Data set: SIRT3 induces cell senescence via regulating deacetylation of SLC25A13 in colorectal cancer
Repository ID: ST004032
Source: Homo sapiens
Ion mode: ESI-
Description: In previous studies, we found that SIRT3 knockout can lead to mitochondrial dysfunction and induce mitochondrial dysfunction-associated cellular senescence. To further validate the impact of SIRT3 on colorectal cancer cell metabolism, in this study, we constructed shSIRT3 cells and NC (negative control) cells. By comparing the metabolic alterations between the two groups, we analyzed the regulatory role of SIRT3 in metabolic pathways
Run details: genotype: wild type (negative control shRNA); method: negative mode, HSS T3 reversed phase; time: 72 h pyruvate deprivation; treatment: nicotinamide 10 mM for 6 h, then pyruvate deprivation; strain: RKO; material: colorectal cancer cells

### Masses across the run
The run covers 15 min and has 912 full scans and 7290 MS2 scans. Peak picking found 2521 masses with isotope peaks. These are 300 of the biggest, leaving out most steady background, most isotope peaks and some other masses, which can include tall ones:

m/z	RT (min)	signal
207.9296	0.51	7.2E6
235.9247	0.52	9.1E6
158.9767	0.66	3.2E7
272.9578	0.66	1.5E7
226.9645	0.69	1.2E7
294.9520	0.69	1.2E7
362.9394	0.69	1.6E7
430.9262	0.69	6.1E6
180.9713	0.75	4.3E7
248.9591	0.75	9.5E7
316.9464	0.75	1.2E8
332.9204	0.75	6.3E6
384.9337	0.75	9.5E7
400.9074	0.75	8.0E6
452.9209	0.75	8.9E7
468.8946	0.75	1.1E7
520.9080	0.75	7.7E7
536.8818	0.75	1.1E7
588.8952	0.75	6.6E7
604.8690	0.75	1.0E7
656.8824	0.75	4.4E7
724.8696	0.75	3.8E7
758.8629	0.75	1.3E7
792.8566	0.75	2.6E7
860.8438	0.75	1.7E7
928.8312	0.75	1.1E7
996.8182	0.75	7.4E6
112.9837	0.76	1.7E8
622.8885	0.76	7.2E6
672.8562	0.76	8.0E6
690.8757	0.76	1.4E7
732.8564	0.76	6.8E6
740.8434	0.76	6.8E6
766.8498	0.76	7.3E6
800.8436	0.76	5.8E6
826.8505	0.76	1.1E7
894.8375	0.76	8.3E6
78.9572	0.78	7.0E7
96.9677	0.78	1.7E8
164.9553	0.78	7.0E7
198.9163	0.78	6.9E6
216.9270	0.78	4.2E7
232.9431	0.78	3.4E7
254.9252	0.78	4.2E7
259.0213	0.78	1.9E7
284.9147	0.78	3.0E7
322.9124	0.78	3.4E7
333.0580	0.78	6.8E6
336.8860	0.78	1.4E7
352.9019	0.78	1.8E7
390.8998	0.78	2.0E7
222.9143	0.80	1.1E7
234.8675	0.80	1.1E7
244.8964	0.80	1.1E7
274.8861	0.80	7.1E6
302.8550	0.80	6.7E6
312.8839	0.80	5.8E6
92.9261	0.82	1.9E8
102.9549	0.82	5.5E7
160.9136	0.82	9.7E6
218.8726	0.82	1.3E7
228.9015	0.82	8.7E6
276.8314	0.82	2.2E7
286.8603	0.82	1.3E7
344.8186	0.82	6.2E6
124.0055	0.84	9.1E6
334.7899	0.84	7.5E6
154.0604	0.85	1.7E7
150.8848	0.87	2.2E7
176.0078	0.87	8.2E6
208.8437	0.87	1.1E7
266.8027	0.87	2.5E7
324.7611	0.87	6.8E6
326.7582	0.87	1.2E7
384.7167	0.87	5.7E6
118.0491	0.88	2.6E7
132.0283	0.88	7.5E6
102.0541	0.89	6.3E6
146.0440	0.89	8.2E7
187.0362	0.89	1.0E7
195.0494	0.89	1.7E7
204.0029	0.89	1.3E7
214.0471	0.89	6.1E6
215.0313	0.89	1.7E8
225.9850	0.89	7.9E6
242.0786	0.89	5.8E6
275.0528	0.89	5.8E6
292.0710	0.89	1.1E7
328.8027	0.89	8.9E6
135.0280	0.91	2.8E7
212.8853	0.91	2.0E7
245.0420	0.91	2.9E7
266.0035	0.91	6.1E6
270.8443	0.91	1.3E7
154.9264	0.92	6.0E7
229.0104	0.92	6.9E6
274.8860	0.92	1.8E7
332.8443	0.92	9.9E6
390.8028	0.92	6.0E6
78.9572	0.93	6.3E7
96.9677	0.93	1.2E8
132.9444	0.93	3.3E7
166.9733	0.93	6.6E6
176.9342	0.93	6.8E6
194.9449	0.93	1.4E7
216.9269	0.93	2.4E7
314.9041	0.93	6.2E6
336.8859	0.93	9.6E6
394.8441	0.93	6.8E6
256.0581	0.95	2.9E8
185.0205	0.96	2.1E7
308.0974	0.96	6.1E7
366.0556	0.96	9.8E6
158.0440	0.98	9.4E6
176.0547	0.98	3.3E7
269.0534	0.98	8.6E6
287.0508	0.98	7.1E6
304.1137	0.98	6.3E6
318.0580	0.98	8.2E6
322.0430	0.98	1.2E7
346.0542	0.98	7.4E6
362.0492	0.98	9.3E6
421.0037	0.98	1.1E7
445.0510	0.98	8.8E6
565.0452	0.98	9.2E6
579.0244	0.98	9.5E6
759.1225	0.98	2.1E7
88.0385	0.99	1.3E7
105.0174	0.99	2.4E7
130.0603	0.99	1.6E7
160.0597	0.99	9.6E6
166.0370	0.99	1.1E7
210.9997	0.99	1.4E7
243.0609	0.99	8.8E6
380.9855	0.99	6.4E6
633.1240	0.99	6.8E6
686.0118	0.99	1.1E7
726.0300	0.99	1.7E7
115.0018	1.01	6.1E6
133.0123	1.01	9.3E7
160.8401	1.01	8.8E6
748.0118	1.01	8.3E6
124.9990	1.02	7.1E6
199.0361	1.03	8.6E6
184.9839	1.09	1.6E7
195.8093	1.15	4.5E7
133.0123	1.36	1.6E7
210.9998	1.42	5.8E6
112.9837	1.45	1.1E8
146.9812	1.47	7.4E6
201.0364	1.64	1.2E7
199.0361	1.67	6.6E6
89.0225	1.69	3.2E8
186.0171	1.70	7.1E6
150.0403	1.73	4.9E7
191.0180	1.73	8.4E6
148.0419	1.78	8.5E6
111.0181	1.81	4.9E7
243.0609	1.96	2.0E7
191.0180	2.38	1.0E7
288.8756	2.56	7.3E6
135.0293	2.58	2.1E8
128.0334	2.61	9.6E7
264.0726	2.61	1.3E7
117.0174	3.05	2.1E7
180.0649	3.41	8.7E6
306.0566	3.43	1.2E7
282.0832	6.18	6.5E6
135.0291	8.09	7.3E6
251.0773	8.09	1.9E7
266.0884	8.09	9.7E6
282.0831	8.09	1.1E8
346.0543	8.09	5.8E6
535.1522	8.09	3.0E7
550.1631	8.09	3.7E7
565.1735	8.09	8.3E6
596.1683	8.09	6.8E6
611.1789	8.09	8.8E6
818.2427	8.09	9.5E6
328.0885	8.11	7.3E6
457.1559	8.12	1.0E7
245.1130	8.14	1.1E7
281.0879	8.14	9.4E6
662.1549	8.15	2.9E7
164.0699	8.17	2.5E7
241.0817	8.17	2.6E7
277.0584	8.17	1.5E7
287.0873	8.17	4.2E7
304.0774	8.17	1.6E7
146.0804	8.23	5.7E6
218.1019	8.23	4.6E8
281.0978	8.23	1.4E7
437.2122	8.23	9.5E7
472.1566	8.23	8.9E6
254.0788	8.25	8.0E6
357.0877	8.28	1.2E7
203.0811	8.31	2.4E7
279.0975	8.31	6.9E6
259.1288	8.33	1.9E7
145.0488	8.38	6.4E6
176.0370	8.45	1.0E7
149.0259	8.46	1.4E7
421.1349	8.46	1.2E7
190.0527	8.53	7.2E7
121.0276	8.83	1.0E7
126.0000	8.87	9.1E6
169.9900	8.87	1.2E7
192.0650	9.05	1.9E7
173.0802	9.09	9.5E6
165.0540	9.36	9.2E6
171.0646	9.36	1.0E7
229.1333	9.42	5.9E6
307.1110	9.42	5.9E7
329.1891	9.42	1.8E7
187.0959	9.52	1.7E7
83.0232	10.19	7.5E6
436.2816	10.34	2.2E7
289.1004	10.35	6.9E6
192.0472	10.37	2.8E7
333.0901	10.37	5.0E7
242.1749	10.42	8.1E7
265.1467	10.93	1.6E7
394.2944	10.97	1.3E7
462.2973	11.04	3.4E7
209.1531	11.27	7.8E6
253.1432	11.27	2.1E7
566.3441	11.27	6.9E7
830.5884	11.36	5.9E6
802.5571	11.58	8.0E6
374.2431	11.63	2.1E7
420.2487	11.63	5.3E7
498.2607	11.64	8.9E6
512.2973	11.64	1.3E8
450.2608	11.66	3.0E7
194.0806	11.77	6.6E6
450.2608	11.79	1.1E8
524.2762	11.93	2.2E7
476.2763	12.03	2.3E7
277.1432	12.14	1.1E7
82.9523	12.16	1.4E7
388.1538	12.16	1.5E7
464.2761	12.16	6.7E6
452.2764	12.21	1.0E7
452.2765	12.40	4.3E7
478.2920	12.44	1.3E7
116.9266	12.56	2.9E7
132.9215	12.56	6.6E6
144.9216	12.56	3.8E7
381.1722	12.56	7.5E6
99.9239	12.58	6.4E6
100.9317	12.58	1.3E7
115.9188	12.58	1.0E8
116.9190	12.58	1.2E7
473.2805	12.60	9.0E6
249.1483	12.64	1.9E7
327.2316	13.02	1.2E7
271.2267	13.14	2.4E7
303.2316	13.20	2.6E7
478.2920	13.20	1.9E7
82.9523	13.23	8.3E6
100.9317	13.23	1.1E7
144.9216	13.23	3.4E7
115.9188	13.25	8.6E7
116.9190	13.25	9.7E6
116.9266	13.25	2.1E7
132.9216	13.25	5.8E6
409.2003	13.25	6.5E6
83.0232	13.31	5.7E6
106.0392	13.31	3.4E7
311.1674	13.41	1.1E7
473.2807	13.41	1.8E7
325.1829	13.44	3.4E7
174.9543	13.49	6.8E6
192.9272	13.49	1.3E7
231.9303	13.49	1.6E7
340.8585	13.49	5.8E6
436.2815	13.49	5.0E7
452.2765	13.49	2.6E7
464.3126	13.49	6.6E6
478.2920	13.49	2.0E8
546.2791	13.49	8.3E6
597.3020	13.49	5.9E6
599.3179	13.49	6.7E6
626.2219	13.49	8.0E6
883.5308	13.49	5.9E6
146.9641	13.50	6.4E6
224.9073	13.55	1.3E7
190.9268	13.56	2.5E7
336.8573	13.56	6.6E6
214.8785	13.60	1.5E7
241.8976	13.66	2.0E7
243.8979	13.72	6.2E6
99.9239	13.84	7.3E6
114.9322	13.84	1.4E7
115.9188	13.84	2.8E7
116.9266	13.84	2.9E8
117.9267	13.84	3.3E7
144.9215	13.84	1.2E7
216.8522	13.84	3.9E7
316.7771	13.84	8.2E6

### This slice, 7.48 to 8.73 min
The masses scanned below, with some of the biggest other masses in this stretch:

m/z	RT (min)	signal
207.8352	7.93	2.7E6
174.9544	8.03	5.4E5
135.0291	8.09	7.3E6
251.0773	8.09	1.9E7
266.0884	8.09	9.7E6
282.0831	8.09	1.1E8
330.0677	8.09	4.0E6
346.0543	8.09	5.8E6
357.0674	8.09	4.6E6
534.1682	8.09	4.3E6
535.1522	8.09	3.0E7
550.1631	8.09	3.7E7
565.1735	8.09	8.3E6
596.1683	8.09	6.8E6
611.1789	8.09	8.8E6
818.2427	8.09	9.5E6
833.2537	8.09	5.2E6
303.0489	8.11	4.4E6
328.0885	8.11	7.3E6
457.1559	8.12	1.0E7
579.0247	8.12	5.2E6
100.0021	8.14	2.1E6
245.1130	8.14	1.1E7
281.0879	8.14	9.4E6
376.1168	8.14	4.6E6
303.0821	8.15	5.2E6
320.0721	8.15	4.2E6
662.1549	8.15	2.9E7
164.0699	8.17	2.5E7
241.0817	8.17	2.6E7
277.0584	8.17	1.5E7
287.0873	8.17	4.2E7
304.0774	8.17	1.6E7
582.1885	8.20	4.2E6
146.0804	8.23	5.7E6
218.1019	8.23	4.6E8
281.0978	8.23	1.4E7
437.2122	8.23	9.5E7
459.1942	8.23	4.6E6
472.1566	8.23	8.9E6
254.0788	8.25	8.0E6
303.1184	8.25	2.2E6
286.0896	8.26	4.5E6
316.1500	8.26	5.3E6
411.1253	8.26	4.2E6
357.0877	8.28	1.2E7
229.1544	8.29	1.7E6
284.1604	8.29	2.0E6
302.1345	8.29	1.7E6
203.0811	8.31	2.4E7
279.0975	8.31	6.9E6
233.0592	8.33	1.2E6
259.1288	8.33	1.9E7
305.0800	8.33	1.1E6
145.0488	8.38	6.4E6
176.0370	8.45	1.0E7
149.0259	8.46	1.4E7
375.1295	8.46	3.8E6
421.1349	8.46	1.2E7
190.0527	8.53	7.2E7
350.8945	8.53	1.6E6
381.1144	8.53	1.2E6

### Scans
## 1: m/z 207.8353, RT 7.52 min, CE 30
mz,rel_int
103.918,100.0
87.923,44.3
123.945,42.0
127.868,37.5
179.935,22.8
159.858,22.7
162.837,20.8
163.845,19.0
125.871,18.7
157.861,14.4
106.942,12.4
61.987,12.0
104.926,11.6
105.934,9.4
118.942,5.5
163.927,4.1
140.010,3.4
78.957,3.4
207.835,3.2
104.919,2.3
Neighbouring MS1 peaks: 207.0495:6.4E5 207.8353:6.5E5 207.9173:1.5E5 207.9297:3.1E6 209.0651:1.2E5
Reads as inorganic or metal-containing ion. The spectrum may be mixed.

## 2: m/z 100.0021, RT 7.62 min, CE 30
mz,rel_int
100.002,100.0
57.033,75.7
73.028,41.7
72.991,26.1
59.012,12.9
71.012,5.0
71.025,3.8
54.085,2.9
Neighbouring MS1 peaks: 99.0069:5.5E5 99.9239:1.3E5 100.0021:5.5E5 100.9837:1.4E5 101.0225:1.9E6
Precursor loses HCN to 72.991.

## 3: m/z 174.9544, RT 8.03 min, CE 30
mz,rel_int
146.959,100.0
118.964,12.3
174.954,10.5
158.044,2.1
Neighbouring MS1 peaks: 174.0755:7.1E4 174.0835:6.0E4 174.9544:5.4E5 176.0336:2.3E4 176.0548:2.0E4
Reads as inorganic or metal-containing ion.

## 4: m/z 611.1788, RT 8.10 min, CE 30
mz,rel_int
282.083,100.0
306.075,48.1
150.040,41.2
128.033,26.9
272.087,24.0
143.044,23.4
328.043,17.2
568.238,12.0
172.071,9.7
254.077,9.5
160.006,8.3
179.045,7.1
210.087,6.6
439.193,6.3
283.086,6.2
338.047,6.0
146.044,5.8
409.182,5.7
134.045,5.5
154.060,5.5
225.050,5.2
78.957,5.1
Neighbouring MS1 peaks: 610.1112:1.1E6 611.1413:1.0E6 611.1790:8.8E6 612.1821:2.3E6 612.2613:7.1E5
Ion formula probably C21H27N10O12-. This ion alone may not settle the call.
Peak formulas, by exact mass: 338.047 C10H8N7O7- | 272.087 C10H14N3O6- | 254.077 C10H12N3O5- | 225.050 C9H9N2O5- | 210.087 C9H12N3O3- | 179.045 C8H7N2O3- | 172.071 C6H10N3O3- | 154.060 C6H8N3O2- | 146.044 C5H8NO4- | 134.045 C4H8NO4-

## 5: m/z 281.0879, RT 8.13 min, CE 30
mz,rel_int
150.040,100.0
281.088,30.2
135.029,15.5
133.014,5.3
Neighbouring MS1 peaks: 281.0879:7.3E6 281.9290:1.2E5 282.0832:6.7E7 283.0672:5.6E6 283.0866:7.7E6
Tentative formulas, best first: C11H13N4O5-, score 0.84. Top candidate: [M-H]- of C11H14N4O5. Under C11H13N4O5-: fragments: 150.040 C4H8NO5-, 135.029 C4H7O5-, 133.014 C4H5O5-. Precursor loses C6H10O4 to 135.029.

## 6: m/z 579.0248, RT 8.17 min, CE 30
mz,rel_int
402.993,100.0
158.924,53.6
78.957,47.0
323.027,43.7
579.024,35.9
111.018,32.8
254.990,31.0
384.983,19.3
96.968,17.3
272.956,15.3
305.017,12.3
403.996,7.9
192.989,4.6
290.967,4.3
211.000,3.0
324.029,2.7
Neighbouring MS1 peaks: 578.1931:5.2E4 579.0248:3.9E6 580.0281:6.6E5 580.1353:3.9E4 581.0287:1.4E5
Uridine 5'-diphosphoglucuronic acid, C15H22N2O18P2, [M-H]-, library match (level 2). SMILES O=C(O)C1OC(OP(=O)(O)OP(=O)(O)OCC2OC(n3ccc(=O)[nH]c3=O)C(O)C2O)C(O)C(O)C1O Isomers are not excluded. (Nucleosides, nucleotides, and analogues / Pyrimidine nucleotides).
Peak formulas, by exact mass: 579.024 C15H21N2O18P2- precursor | 402.993 C9H13N2O12P2- | 254.990 C6H8O9P- | 211.000 C5H8O7P- | 192.989 C5H6O6P-

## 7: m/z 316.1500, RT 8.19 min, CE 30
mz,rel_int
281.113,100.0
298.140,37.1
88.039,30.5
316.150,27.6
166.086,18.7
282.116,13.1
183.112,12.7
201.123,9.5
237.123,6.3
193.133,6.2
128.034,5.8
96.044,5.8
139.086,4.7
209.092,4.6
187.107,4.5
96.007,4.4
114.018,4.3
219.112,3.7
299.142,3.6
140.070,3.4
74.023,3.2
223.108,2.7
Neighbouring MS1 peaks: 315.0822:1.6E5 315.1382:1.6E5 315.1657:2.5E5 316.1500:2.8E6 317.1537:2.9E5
Composition C13H22N3O6-; not identified further. Class: Polypeptides.
Peak formulas, by exact mass: 316.150 C13H22N3O6- precursor | 298.140 C13H20N3O5- (H2O lost) | 281.113 C13H17N2O5- (H2O + NH3 lost) | 237.123 C12H17N2O3- (CH5NO3 lost) | 209.092 C10H13N2O3- | 201.123 C9H17N2O3- | 193.133 C11H17N2O- | 187.107 C8H15N2O3- | 183.112 C9H15N2O2- | 166.086 C9H12NO2- | 128.034 C5H6NO3-

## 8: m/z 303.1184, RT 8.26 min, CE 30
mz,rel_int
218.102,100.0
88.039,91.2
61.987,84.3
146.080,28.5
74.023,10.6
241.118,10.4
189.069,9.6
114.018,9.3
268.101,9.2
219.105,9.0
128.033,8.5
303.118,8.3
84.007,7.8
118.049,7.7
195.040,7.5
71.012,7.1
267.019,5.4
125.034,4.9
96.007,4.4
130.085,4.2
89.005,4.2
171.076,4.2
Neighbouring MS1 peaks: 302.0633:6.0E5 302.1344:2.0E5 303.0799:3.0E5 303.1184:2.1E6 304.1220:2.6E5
Ion formula probably C12H19N2O7-.

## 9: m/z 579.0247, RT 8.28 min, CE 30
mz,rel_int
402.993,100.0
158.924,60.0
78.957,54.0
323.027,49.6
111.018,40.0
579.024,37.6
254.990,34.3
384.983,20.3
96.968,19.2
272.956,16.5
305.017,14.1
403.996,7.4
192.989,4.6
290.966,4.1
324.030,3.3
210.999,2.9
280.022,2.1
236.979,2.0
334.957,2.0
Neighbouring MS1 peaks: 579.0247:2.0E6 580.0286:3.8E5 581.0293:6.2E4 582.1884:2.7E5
C15H22N2O18P2, seen as [M-H]-. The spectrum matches Uridine 5'-diphosphoglucuronic acid, O=C(O)C1OC(OP(=O)(O)OP(=O)(O)OCC2OC(n3ccc(=O)[nH]c3=O)C(O)C2O)C(O)C(O)C1O (MSI level 2). Regioisomers cannot be ruled out by MS2. Class: Nucleosides, nucleotides, and analogues / Pyrimidine nucleotides.
Peak formulas, by exact mass: 579.024 C15H21N2O18P2- precursor | 402.993 C9H13N2O12P2- | 323.027 C9H12N2O9P- | 305.017 C9H10N2O8P- | 290.966 C5H9O10P2- | 254.990 C6H8O9P- | 236.979 C6H6O8P- | 192.989 C5H6O6P-

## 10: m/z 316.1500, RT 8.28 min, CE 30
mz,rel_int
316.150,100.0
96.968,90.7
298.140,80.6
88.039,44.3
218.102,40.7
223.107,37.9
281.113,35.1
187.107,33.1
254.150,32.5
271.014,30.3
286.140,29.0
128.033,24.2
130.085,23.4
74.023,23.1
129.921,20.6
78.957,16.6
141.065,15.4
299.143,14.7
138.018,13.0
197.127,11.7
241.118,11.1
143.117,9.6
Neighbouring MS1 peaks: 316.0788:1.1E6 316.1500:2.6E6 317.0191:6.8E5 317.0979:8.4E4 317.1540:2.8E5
C13H22N3O6-; most likely C13H23N3O6 as [M-H]-. No structure assigned. Class: Polypeptides. A better scan would help confirm this.
Peak formulas, by exact mass: 316.150 C13H22N3O6- precursor | 298.140 C13H20N3O5- (H2O lost) | 286.140 C12H20N3O5- (CH2O lost) | 281.113 C13H17N2O5- (H2O + NH3 lost) | 254.150 C12H20N3O3- (CH2O3 lost) | 241.118 C11H17N2O4- (C2H5NO2 lost) | 223.107 C11H15N2O3- (C2H7NO3 lost) | 218.102 C9H16NO5- (C4H6N2O lost) | 187.107 C8H15N2O3- | 141.065 C6H9N2O2- | 138.018 C6H4NO3-

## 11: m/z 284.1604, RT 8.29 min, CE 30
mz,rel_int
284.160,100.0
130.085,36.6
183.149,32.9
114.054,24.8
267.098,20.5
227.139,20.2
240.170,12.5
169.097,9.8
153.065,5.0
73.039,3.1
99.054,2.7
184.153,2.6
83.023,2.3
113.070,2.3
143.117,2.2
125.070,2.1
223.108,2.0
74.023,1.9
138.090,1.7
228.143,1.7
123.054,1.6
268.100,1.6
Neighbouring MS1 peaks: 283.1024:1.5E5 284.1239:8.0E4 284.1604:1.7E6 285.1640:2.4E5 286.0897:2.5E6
Ion formula probably C13H22N3O4-. This ion alone may not settle the call.

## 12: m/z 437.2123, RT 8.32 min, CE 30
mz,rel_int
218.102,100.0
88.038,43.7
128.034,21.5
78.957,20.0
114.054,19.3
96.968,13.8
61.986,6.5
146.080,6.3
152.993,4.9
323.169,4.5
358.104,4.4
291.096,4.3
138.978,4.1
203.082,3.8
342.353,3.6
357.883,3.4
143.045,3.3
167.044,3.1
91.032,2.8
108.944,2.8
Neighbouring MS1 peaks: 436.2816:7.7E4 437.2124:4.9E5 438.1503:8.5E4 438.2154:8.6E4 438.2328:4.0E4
Composition C18H33N2O10-; not identified further. Class: Organooxygen compounds. This ion alone may not settle the call.
Peak formulas, by exact mass: 323.169 C14H27O8- | 218.102 C9H16NO5- | 128.034 C5H6NO3-

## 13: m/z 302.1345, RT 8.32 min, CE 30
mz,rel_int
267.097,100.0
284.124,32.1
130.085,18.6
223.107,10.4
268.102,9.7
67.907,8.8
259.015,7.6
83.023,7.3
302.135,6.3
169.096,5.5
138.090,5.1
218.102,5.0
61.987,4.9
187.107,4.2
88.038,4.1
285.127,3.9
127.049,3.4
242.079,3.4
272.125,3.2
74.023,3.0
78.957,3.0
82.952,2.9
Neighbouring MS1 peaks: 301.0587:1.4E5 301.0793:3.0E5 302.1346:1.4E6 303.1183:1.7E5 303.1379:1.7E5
Tentative formulas, best first: C12H20N3O6-, score 0.94. Top candidate: [M-H]- of C12H21N3O6. Under C12H20N3O6-: assigned product ions: 284.124 C12H18N3O5-, 267.097 C12H15N2O5-, 223.107 C11H15N2O3-, 218.102 C9H16NO5-, 187.107 C8H15N2O3-, 169.096 C8H13N2O2-. Precursor loses H2O to 284.124, H2O + NH3 to 267.097.

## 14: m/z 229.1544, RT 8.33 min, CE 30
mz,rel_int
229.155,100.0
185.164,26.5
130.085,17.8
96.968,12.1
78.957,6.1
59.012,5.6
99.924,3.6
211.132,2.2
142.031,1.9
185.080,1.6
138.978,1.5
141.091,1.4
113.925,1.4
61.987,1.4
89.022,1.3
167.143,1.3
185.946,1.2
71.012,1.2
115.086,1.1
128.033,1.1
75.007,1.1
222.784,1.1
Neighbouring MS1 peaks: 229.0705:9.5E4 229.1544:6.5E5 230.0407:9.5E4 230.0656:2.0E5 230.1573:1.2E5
Composition C11H21N2O3-; not identified further. A better scan would help confirm this.

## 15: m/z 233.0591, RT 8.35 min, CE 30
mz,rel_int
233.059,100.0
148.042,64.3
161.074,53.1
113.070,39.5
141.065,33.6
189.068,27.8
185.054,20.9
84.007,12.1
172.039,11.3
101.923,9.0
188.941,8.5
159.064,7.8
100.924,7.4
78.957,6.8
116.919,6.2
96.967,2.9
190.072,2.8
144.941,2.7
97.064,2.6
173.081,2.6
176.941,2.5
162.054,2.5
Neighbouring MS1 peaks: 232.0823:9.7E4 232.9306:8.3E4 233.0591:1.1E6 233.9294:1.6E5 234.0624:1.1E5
Precursor loses CO2 to 189.068, CH4S to 185.054.

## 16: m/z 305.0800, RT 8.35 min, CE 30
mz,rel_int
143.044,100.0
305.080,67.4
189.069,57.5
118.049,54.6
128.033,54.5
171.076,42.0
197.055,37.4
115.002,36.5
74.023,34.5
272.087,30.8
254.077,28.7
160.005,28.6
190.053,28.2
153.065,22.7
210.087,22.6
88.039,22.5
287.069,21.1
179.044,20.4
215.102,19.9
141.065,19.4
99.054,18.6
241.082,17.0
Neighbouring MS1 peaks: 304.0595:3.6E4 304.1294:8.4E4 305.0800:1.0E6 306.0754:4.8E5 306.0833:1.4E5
Precursor loses H2O to 287.069.

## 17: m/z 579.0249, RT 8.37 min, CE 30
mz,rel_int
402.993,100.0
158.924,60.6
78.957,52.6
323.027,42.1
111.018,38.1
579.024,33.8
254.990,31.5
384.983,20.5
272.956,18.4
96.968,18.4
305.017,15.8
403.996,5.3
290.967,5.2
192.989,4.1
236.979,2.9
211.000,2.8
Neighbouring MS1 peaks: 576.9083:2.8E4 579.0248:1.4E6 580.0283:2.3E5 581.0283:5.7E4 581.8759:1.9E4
Uridine 5'-diphosphoglucuronic acid, C15H22N2O18P2, [M-H]-, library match (level 2). SMILES O=C(O)C1OC(OP(=O)(O)OP(=O)(O)OCC2OC(n3ccc(=O)[nH]c3=O)C(O)C2O)C(O)C(O)C1O Isomers are not excluded. (Nucleosides, nucleotides, and analogues / Pyrimidine nucleotides).
Peak formulas, by exact mass: 579.024 C15H21N2O18P2- precursor | 402.993 C9H13N2O12P2- | 290.967 C5H9O10P2- | 254.990 C6H8O9P- | 236.979 C6H6O8P- | 211.000 C5H8O7P- | 192.989 C5H6O6P-

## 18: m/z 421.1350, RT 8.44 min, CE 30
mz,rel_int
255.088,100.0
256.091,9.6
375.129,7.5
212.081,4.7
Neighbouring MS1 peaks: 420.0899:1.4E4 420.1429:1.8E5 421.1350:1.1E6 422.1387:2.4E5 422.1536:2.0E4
Composition C18H21N4O8-; not identified further. Class: Pteridines and derivatives.
Peak formulas, by exact mass: 375.129 C17H19N4O6- (CH2O2 lost) | 255.088 C13H11N4O2- | 212.081 C12H10N3O-

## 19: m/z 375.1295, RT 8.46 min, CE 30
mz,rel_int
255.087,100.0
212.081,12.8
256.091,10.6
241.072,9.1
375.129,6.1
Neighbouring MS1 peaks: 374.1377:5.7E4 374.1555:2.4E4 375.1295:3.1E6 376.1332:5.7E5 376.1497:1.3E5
[M-H]- of C17H20N4O6, probably Riboflavin, Cc1cc2nc3c(=O)[nH]c(=O)nc-3n(CC(O)C(O)C(O)CO)c2cc1C. Class: Pteridines and derivatives.
Peak formulas, by exact mass: 375.129 C17H19N4O6- precursor | 255.087 C13H11N4O2- (*Cn1c2nc(=O)[nH]c(=O)c-2nc2cc(C)c(C)cc21) | 241.072 C12H9N4O2- (*n1c2nc(=O)[nH]c(=O)c-2nc2cc(C)c(C)cc21) | 212.081 C12H10N3O-
Candidates for C17H20N4O6 [M-H]-, with the chance of each: Riboflavin, Cc1cc2nc3c(=O)[nH]c(=O)nc-3n(CC(O)C(O)C(O)CO)c2cc1C, p=79% | Cc1cc(CC(O)C(O)C(O)CO)c2nc3[nH]c(=O)[nH]c(=O)c3nc2c1C, p=7% | Cc1cc2nc(-c3nnco3)c(=O)n(CC(O)C(O)C(O)CO)c2cc1C, p=4% | not listed, p=10%

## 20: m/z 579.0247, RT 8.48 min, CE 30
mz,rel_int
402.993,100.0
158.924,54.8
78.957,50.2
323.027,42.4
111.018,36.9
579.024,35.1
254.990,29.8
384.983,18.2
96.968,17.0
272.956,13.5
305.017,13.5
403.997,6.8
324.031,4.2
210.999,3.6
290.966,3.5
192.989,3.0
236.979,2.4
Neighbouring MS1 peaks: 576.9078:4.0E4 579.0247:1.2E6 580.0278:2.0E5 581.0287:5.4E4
Neutral formula C15H22N2O18P2 ([M-H]-); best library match Uridine 5'-diphosphoglucuronic acid, SMILES O=C(O)C1OC(OP(=O)(O)OP(=O)(O)OCC2OC(n3ccc(=O)[nH]c3=O)C(O)C2O)C(O)C(O)C1O. A positional isomer or stereoisomer could give the same spectrum. Class: Nucleosides, nucleotides, and analogues / Pyrimidine nucleotides.
Peak formulas, by exact mass: 579.024 C15H21N2O18P2- precursor | 402.993 C9H13N2O12P2- | 290.966 C5H9O10P2- | 254.990 C6H8O9P- | 236.979 C6H6O8P- | 210.999 C5H8O7P- | 192.989 C5H6O6P-

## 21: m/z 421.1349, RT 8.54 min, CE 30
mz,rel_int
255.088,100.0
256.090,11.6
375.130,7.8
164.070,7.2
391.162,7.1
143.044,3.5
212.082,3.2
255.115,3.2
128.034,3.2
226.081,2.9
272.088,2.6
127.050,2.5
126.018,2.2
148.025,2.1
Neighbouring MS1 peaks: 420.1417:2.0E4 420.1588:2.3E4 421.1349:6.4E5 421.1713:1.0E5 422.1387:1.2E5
Elutes with scan 19, and together they fit one molecule, C17H20N4O6, as [M-H]- there and [M+HCOO]- here. The ion is then C18H21N4O8-.
Peak formulas, by exact mass: 375.130 C17H19N4O6- (CH2O2 lost) | 255.088 C13H11N4O2- | 164.070 C9H10NO2-

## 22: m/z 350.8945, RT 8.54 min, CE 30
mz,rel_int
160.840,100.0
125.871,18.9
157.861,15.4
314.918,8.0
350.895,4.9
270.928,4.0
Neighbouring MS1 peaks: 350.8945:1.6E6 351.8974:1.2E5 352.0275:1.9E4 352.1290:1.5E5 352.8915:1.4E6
Reads as inorganic or metal-containing ion.

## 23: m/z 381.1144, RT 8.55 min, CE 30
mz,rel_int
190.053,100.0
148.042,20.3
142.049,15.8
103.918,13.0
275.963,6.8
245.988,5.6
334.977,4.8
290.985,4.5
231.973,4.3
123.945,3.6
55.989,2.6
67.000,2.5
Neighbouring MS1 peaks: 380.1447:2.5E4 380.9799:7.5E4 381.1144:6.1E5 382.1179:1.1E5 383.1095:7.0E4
Level 2: N-acetyl-dl-methionine | C7H13NO3S | [2M-H]- | CSCCC(N=C(C)O)C(=O)O. Class: Organic acids and derivatives > Carboxylic acids and derivatives.
Peak formulas, by exact mass: 190.053 C7H12NO3S- | 148.042 C5H10NO2S- | 142.049 C6H8NO3- (*CCC(N=C(C)O)C(=O)O)

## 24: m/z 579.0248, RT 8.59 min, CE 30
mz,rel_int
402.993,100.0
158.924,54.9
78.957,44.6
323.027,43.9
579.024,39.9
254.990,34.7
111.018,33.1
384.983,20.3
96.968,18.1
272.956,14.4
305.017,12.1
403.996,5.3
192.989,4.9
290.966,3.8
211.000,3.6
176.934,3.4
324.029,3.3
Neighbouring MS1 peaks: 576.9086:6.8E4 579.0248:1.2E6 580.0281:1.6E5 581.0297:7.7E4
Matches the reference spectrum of Uridine 5'-diphosphoglucuronic acid. Formula C15H22N2O18P2, ion [M-H]-, structure O=C(O)C1OC(OP(=O)(O)OP(=O)(O)OCC2OC(n3ccc(=O)[nH]c3=O)C(O)C2O)C(O)C(O)C1O. Isomers are not excluded. Belongs to Nucleosides, nucleotides, and analogues / Pyrimidine nucleotides.
Peak formulas, by exact mass: 579.024 C15H21N2O18P2- precursor | 402.993 C9H13N2O12P2- | 323.027 C9H12N2O9P- | 305.017 C9H10N2O8P- | 290.966 C5H9O10P2- | 254.990 C6H8O9P- | 211.000 C5H8O7P- | 192.989 C5H6O6P-

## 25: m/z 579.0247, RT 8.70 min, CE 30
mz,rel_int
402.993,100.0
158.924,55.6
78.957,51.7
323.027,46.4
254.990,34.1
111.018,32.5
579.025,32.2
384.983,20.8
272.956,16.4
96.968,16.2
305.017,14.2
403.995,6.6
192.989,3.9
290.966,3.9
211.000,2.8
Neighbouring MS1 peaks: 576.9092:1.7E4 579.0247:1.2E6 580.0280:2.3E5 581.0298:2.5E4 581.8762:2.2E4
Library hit: Uridine 5'-diphosphoglucuronic acid; C15H22N2O18P2; [M-H]-; O=C(O)C1OC(OP(=O)(O)OP(=O)(O)OCC2OC(n3ccc(=O)[nH]c3=O)C(O)C2O)C(O)C(O)C1O. No standard was run, so an isomer is possible. (Nucleosides, nucleotides, and analogues / Pyrimidine nucleotides).
Peak formulas, by exact mass: 579.025 C15H21N2O18P2- precursor | 402.993 C9H13N2O12P2- | 290.966 C5H9O10P2- | 254.990 C6H8O9P- | 211.000 C5H8O7P- | 192.989 C5H6O6P-

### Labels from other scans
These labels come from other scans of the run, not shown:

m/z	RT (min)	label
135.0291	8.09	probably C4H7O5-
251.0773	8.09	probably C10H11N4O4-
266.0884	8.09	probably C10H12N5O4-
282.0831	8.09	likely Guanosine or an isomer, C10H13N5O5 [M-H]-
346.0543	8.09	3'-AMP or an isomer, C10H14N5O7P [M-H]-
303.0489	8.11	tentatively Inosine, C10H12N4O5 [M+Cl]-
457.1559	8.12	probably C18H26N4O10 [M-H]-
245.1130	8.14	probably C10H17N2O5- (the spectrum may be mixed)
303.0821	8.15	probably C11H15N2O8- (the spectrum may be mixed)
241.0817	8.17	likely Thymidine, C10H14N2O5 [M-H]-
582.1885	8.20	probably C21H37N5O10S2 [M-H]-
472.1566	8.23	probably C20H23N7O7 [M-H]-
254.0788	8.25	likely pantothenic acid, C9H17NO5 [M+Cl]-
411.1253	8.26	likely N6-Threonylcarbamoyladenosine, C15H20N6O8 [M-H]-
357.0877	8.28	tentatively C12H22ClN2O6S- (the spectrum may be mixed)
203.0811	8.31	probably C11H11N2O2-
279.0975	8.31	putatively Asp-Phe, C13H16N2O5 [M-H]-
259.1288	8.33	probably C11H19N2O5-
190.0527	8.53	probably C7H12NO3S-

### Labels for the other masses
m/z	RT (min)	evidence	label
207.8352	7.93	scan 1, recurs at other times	probably an inorganic or metal-containing ion (perhaps background, or a peak's tail)
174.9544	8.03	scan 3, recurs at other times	probably an inorganic or metal-containing ion (perhaps background, or a peak's tail)
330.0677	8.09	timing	probably [M+NO3]- of the molecule that gives 303.0489 (tentatively Inosine)
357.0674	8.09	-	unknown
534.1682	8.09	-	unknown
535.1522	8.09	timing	probably [2M-H]- of the molecule that gives 303.0489 (tentatively Inosine)
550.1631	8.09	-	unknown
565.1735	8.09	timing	probably [2M-H]- of the molecule that gives 282.0831 (likely Guanosine or an isomer)
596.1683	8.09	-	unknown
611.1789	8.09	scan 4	tentatively C21H27N10O12-
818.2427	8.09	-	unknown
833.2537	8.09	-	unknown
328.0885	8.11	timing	probably [M+HCOO]- of the molecule that gives 282.0831 (likely Guanosine or an isomer)
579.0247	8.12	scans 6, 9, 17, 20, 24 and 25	putatively Uridine 5'-diphosphoglucuronic acid or an isomer, C15H22N2O18P2 [M-H]-
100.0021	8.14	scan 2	unknown
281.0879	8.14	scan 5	unknown
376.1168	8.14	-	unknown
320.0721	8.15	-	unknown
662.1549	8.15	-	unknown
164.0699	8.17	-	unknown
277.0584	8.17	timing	probably [M+Cl]- of the molecule that gives 241.0817 (likely Thymidine)
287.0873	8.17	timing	probably [M+HCOO]- of the molecule that gives 241.0817 (likely Thymidine)
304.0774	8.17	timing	probably [M+NO3]- of the molecule that gives 241.0817 (likely Thymidine)
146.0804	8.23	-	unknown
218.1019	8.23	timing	probably [M-H]- of the molecule that gives 254.0788 (likely pantothenic acid)
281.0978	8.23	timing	probably [M+NO3]- of the molecule that gives 254.0788 (likely pantothenic acid)
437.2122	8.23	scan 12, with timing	probably [2M-H]- of the molecule that gives 254.0788 (likely pantothenic acid)
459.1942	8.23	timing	probably [2M+Na-2H]- of the molecule that gives 254.0788 (likely pantothenic acid)
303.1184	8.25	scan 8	tentatively C12H19N2O7-
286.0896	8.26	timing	probably [M-H+HCOONa]- of the molecule that gives 254.0788 (likely pantothenic acid)
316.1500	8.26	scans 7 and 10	probably C13H23N3O6 [M-H]-
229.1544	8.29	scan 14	probably C11H21N2O3-
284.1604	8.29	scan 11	tentatively C13H22N3O4-
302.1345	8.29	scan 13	unknown
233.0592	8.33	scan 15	unknown
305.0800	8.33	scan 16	unknown
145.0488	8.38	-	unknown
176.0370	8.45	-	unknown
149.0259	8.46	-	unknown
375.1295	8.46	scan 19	likely Riboflavin, C17H20N4O6 [M-H]-
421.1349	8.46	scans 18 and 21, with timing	probably [M+HCOO]- of the molecule that gives 375.1295 (likely Riboflavin)
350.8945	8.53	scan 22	probably an inorganic or metal-containing ion
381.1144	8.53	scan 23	putatively N-acetyl-dl-methionine, C7H13NO3S [2M-H]-

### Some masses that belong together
- At 8.09 min, 3 masses probably come from one molecule, likely Guanosine or an isomer (C10H13N5O5): 282.0831 [M-H]-, 328.0885 [M+HCOO]- and 565.1735 [2M-H]-.
- At 8.11 min, 3 masses probably come from one molecule, tentatively Inosine (C10H12N4O5): 303.0489 [M+Cl]-, 330.0677 [M+NO3]- and 535.1522 [2M-H]-.
- At 8.17 min, 4 masses probably come from one molecule, likely Thymidine (C10H14N2O5): 241.0817 [M-H]-, 287.0873 [M+HCOO]-, 277.0584 [M+Cl]- and 304.0774 [M+NO3]-.
- At 8.25 min, 6 masses probably come from one molecule, likely pantothenic acid (C9H17NO5): 254.0788 [M+Cl]-, 218.1019 [M-H]-, 281.0978 [M+NO3]-, 286.0896 [M-H+HCOONa]-, 437.2122 [2M-H]- and 459.1942 [2M+Na-2H]-.
- At 8.46 min, 2 masses probably come from one molecule, likely Riboflavin (C17H20N4O6): 375.1295 [M-H]- and 421.1349 [M+HCOO]-.